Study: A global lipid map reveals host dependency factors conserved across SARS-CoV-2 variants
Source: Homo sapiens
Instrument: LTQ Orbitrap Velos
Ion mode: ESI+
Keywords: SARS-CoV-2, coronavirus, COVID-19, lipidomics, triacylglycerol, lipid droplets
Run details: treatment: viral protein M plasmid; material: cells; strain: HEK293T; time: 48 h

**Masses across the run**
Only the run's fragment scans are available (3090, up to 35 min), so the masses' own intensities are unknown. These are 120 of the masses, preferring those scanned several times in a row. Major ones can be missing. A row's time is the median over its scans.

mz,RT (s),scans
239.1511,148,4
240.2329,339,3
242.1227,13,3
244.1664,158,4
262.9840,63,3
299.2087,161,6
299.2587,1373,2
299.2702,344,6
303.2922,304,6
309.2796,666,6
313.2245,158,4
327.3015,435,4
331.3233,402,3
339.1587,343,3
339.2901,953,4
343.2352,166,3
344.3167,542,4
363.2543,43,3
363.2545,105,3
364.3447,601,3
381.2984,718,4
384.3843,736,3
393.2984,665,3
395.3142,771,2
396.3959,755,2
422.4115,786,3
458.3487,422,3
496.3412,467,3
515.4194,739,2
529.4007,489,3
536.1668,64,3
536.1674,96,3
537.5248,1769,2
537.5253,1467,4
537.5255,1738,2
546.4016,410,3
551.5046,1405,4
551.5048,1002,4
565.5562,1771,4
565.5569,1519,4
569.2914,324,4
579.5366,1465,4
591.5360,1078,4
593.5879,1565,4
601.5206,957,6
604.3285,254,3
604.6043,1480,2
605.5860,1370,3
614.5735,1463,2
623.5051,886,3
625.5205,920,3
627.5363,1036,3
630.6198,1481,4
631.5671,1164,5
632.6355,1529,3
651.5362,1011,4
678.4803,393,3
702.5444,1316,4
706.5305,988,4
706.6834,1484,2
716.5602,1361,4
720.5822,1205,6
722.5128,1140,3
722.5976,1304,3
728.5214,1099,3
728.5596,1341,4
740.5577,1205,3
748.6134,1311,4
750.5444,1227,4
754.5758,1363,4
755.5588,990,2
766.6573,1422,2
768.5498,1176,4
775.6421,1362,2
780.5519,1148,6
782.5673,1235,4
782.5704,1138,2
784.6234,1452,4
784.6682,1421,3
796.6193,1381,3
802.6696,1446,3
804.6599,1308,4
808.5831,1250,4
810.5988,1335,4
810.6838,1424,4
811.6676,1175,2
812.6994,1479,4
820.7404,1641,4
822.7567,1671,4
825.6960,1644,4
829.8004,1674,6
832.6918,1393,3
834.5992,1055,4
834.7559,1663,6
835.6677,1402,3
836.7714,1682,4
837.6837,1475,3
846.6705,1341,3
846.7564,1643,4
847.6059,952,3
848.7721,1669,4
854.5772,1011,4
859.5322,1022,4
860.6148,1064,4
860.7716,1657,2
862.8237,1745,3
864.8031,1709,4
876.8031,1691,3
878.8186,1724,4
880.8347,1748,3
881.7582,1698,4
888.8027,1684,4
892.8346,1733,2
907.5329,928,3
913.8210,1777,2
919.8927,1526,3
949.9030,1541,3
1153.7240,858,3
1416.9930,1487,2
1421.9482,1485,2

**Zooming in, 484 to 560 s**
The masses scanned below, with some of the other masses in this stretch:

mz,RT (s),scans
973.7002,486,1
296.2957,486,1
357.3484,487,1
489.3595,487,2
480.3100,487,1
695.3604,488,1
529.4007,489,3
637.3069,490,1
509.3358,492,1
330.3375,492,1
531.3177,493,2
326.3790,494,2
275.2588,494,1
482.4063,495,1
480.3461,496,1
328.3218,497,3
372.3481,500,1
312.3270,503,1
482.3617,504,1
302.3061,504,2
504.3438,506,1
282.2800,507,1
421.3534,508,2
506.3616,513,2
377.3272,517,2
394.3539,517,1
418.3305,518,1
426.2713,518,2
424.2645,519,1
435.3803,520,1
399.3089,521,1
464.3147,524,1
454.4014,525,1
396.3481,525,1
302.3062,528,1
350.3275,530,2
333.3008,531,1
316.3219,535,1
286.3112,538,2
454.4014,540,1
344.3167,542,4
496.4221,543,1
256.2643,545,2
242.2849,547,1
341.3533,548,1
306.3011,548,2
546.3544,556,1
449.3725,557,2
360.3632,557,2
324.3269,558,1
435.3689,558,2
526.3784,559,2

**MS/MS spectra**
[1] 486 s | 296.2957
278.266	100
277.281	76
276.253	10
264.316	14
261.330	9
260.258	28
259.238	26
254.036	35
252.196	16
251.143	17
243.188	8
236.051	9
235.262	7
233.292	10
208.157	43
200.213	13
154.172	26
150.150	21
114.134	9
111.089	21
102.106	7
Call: Tentative composition C19H38NO+. A better scan would help confirm this. Much of the strong signal is not assigned to this ion.

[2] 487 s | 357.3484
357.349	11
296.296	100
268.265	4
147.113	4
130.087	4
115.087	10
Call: Likely formula C21H44N2O2 ([M+H]+, ion C21H45N2O2+). Estimated probability 0.85.
Annotated peaks: 115.087 C5H11N2O+; 296.296 C19H38NO+; 357.349 C21H45N2O2+ (precursor)
Structure candidates for C21H44N2O2 [M+H]+, most likely first: 3-(hexadecanoylamino)-N,N-dimethylpropan-1-amine oxide, CCCCCCCCCCCCCCCC(=O)NCCC[N+](C)(C)[O-] (0.15); N-[3-(2-hydroxyethylamino)propyl]hexadecanamide, CCCCCCCCCCCCCCCC(=O)NCCCNCCO (0.07); not listed (0.78)

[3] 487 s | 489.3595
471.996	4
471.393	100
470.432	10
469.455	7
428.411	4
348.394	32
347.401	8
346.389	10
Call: Tentative composition C30H49O5+. A better scan would help confirm this. Much of the strong signal is not assigned to this ion.

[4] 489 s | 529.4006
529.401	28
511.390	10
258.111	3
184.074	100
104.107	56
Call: Candidate ion formulas, none certain: C25H58N2O7P+ 0.12. Losses from the precursor: H2O to 511.390. Fragments with one fitting formula: 104.107 C5H14NO+.

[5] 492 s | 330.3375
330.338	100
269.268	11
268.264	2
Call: Composition C20H44NO2+; not identified further. A better scan would help confirm this.

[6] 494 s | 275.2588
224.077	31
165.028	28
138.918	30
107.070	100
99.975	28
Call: Tentative composition C16H35O3+. A better scan would help confirm this.

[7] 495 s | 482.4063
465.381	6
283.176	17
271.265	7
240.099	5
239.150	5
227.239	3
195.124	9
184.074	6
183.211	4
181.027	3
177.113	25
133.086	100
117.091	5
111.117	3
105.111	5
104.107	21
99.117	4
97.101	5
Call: Tentative composition C25H56NO7+. A better scan would help confirm this. Estimated probability 0.90.
Annotated peaks: 97.101 C7H13+; 117.091 C6H13O2+; 195.124 C8H19O5+; 239.150 C10H23O6+; 283.176 C12H27O7+; 465.381 C25H53O7+

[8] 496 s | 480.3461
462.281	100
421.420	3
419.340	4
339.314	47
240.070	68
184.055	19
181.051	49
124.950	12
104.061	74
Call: Tentative composition C24H51NO6P+. A better scan would help confirm this.

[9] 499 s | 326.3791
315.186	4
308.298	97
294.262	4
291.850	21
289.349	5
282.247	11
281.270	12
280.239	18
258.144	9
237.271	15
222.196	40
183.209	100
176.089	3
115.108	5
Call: Tentative composition C22H48N+. A better scan would help confirm this. Much of the strong signal is not assigned to this ion.

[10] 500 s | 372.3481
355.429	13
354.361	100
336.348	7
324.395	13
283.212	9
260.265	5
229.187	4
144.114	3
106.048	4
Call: Tentative composition C22H46NO3+. Much of the strong signal is not assigned to this ion.

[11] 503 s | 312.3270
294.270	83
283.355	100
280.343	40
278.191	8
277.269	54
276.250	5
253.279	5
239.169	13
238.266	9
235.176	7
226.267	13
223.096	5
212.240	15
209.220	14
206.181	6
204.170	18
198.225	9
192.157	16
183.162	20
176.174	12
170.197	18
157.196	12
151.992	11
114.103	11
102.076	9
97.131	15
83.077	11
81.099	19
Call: Tentative composition C20H42NO+. A better scan would help confirm this. Much of the strong signal is not assigned to this ion.

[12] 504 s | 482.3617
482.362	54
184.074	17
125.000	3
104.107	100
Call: Likely the lipid LPC O-16:0 (C24H52NO6P, [M+H]+). Estimated probability 0.84.
Annotated peaks: 104.107 C5H14NO+; 184.074 C5H15NO4P+; 482.362 C24H53NO6P+ (precursor)

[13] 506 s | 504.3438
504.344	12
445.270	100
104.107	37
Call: Comes out with scan 12, and the two masses fit one molecule, C24H52NO6P, as [M+H]+ there and [M+Na]+ here. Tentatively the lipid LPC O-16:0 (C24H52NO6P, [M+Na]+). Estimated probability 0.63.
Annotated peaks: 104.107 C5H14NO+; 445.270 C21H43NaO6P+; 504.344 C24H52NNaO6P+ (precursor)

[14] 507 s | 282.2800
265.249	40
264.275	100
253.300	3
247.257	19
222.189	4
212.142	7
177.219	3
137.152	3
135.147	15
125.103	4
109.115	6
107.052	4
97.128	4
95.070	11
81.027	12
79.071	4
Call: Tentative composition C18H36NO+. Much of the strong signal is not assigned to this ion.

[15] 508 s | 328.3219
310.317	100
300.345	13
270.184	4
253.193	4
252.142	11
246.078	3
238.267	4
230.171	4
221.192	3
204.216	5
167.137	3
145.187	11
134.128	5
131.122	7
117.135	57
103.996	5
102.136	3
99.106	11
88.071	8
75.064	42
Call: Tentative composition C20H42NO2+. Much of the strong signal is not assigned to this ion.

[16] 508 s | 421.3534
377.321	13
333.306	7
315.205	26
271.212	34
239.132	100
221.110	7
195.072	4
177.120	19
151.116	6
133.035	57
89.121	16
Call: Composition C23H49O6+; not identified further. A better scan would help confirm this. Much of the strong signal is not assigned to this ion.

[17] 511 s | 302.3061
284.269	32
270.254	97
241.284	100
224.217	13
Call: Composition C18H40NO2+; not identified further. A better scan would help confirm this.

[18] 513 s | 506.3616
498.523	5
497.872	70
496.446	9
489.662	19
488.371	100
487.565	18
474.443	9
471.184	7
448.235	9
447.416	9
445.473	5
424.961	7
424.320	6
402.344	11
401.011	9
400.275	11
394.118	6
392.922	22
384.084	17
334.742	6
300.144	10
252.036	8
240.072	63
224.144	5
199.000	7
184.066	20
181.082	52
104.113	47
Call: Composition C26H53NO6P+; not identified further. A better scan would help confirm this. Much of the strong signal is not assigned to this ion.

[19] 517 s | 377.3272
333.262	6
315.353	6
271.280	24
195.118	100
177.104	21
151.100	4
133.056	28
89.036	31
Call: Composition C21H45O5+; not identified further. A better scan would help confirm this. Much of the strong signal is not assigned to this ion.

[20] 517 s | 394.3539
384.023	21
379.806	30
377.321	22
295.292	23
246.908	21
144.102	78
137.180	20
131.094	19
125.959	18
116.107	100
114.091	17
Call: Tentative composition C21H48NO5+. A better scan would help confirm this. Estimated probability 0.73.

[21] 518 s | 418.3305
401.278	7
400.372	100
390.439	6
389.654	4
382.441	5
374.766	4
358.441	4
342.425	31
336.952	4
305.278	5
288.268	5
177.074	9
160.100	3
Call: Composition C24H45NNaO3+; not identified further. This ion alone may not settle the call. Much of the strong signal is not assigned to this ion.

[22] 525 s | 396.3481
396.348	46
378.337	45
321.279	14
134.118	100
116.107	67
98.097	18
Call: Likely formula C24H45NO3 ([M+H]+, ion C24H46NO3+). Estimated probability 0.99. Class: Fatty Acyls.
Annotated peaks: 98.097 C6H12N+; 116.107 C6H14NO+; 134.118 C6H16NO2+; 321.279 C21H37O2+; 378.337 C24H44NO2+; 396.348 C24H46NO3+ (precursor)

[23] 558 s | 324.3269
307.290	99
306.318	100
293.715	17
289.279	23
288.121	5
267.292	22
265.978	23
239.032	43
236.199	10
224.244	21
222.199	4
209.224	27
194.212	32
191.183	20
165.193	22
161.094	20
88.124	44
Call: Tentative composition C21H42NO+. This ion alone may not settle the call. Much of the strong signal is not assigned to this ion.

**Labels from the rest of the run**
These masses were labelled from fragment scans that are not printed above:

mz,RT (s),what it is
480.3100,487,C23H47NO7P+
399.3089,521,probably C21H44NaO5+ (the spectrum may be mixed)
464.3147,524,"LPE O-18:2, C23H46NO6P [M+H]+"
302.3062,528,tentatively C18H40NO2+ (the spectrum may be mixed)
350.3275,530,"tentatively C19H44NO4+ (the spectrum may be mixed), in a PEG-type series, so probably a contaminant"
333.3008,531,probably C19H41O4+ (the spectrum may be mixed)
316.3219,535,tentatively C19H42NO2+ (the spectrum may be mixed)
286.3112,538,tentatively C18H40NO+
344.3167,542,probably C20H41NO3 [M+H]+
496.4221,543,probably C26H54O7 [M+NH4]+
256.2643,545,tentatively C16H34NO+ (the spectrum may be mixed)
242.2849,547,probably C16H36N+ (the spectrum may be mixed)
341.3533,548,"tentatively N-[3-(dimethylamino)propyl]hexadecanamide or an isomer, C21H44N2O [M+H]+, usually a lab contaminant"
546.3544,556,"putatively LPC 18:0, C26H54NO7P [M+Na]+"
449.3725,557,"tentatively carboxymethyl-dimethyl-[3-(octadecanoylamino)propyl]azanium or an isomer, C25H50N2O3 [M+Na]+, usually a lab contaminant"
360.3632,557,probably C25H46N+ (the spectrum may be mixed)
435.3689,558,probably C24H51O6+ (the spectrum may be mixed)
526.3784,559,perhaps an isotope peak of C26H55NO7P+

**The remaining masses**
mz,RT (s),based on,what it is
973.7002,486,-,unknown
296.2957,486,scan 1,tentatively C19H38NO+ (the spectrum may be mixed)
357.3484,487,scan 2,probably C21H44N2O2 [M+H]+
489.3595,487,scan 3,tentatively C30H49O5+ (the spectrum may be mixed)
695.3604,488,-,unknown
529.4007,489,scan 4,unknown
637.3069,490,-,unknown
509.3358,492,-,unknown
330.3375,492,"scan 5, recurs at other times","probably C20H44NO2+ (perhaps background, or a peak's tail)"
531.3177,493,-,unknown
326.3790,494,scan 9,tentatively C22H48N+ (the spectrum may be mixed)
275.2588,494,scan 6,tentatively C16H35O3+
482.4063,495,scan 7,"tentatively C25H56NO7+, in a PEG-type series, so probably a contaminant"
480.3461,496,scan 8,tentatively C24H51NO6P+
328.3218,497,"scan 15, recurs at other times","tentatively C20H42NO2+ (the spectrum may be mixed) (perhaps background, or a peak's tail)"
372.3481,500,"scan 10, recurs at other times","tentatively C22H46NO3+ (the spectrum may be mixed) (perhaps background, or a peak's tail)"
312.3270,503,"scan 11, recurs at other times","tentatively C20H42NO+ (the spectrum may be mixed) (perhaps background, or a peak's tail)"
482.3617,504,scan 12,"likely LPC O-16:0, C24H52NO6P [M+H]+"
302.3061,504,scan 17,probably C18H40NO2+
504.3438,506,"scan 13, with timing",probably [M+Na]+ of the molecule that gives 482.3617 (likely LPC O-16:0)
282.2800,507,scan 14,tentatively C18H36NO+ (the spectrum may be mixed)
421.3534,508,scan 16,probably C23H49O6+ (the spectrum may be mixed)
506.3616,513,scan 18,probably C26H53NO6P+ (the spectrum may be mixed)
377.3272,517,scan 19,probably C21H45O5+ (the spectrum may be mixed)
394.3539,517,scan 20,"tentatively C21H48NO5+, in a PEG-type series, so probably a contaminant"
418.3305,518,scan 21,probably C24H45NNaO3+ (the spectrum may be mixed)
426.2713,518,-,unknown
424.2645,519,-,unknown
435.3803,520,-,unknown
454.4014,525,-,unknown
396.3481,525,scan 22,probably C24H45NO3 [M+H]+
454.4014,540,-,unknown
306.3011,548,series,"likely a PEG-type polymer or detergent, in a series with steps of C2H4O"
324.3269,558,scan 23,tentatively C21H42NO+ (the spectrum may be mixed)

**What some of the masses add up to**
- At 504 s, 2 masses probably come from one molecule, likely LPC O-16:0 (C24H52NO6P): 482.3617 [M+H]+ and 504.3438 [M+Na]+.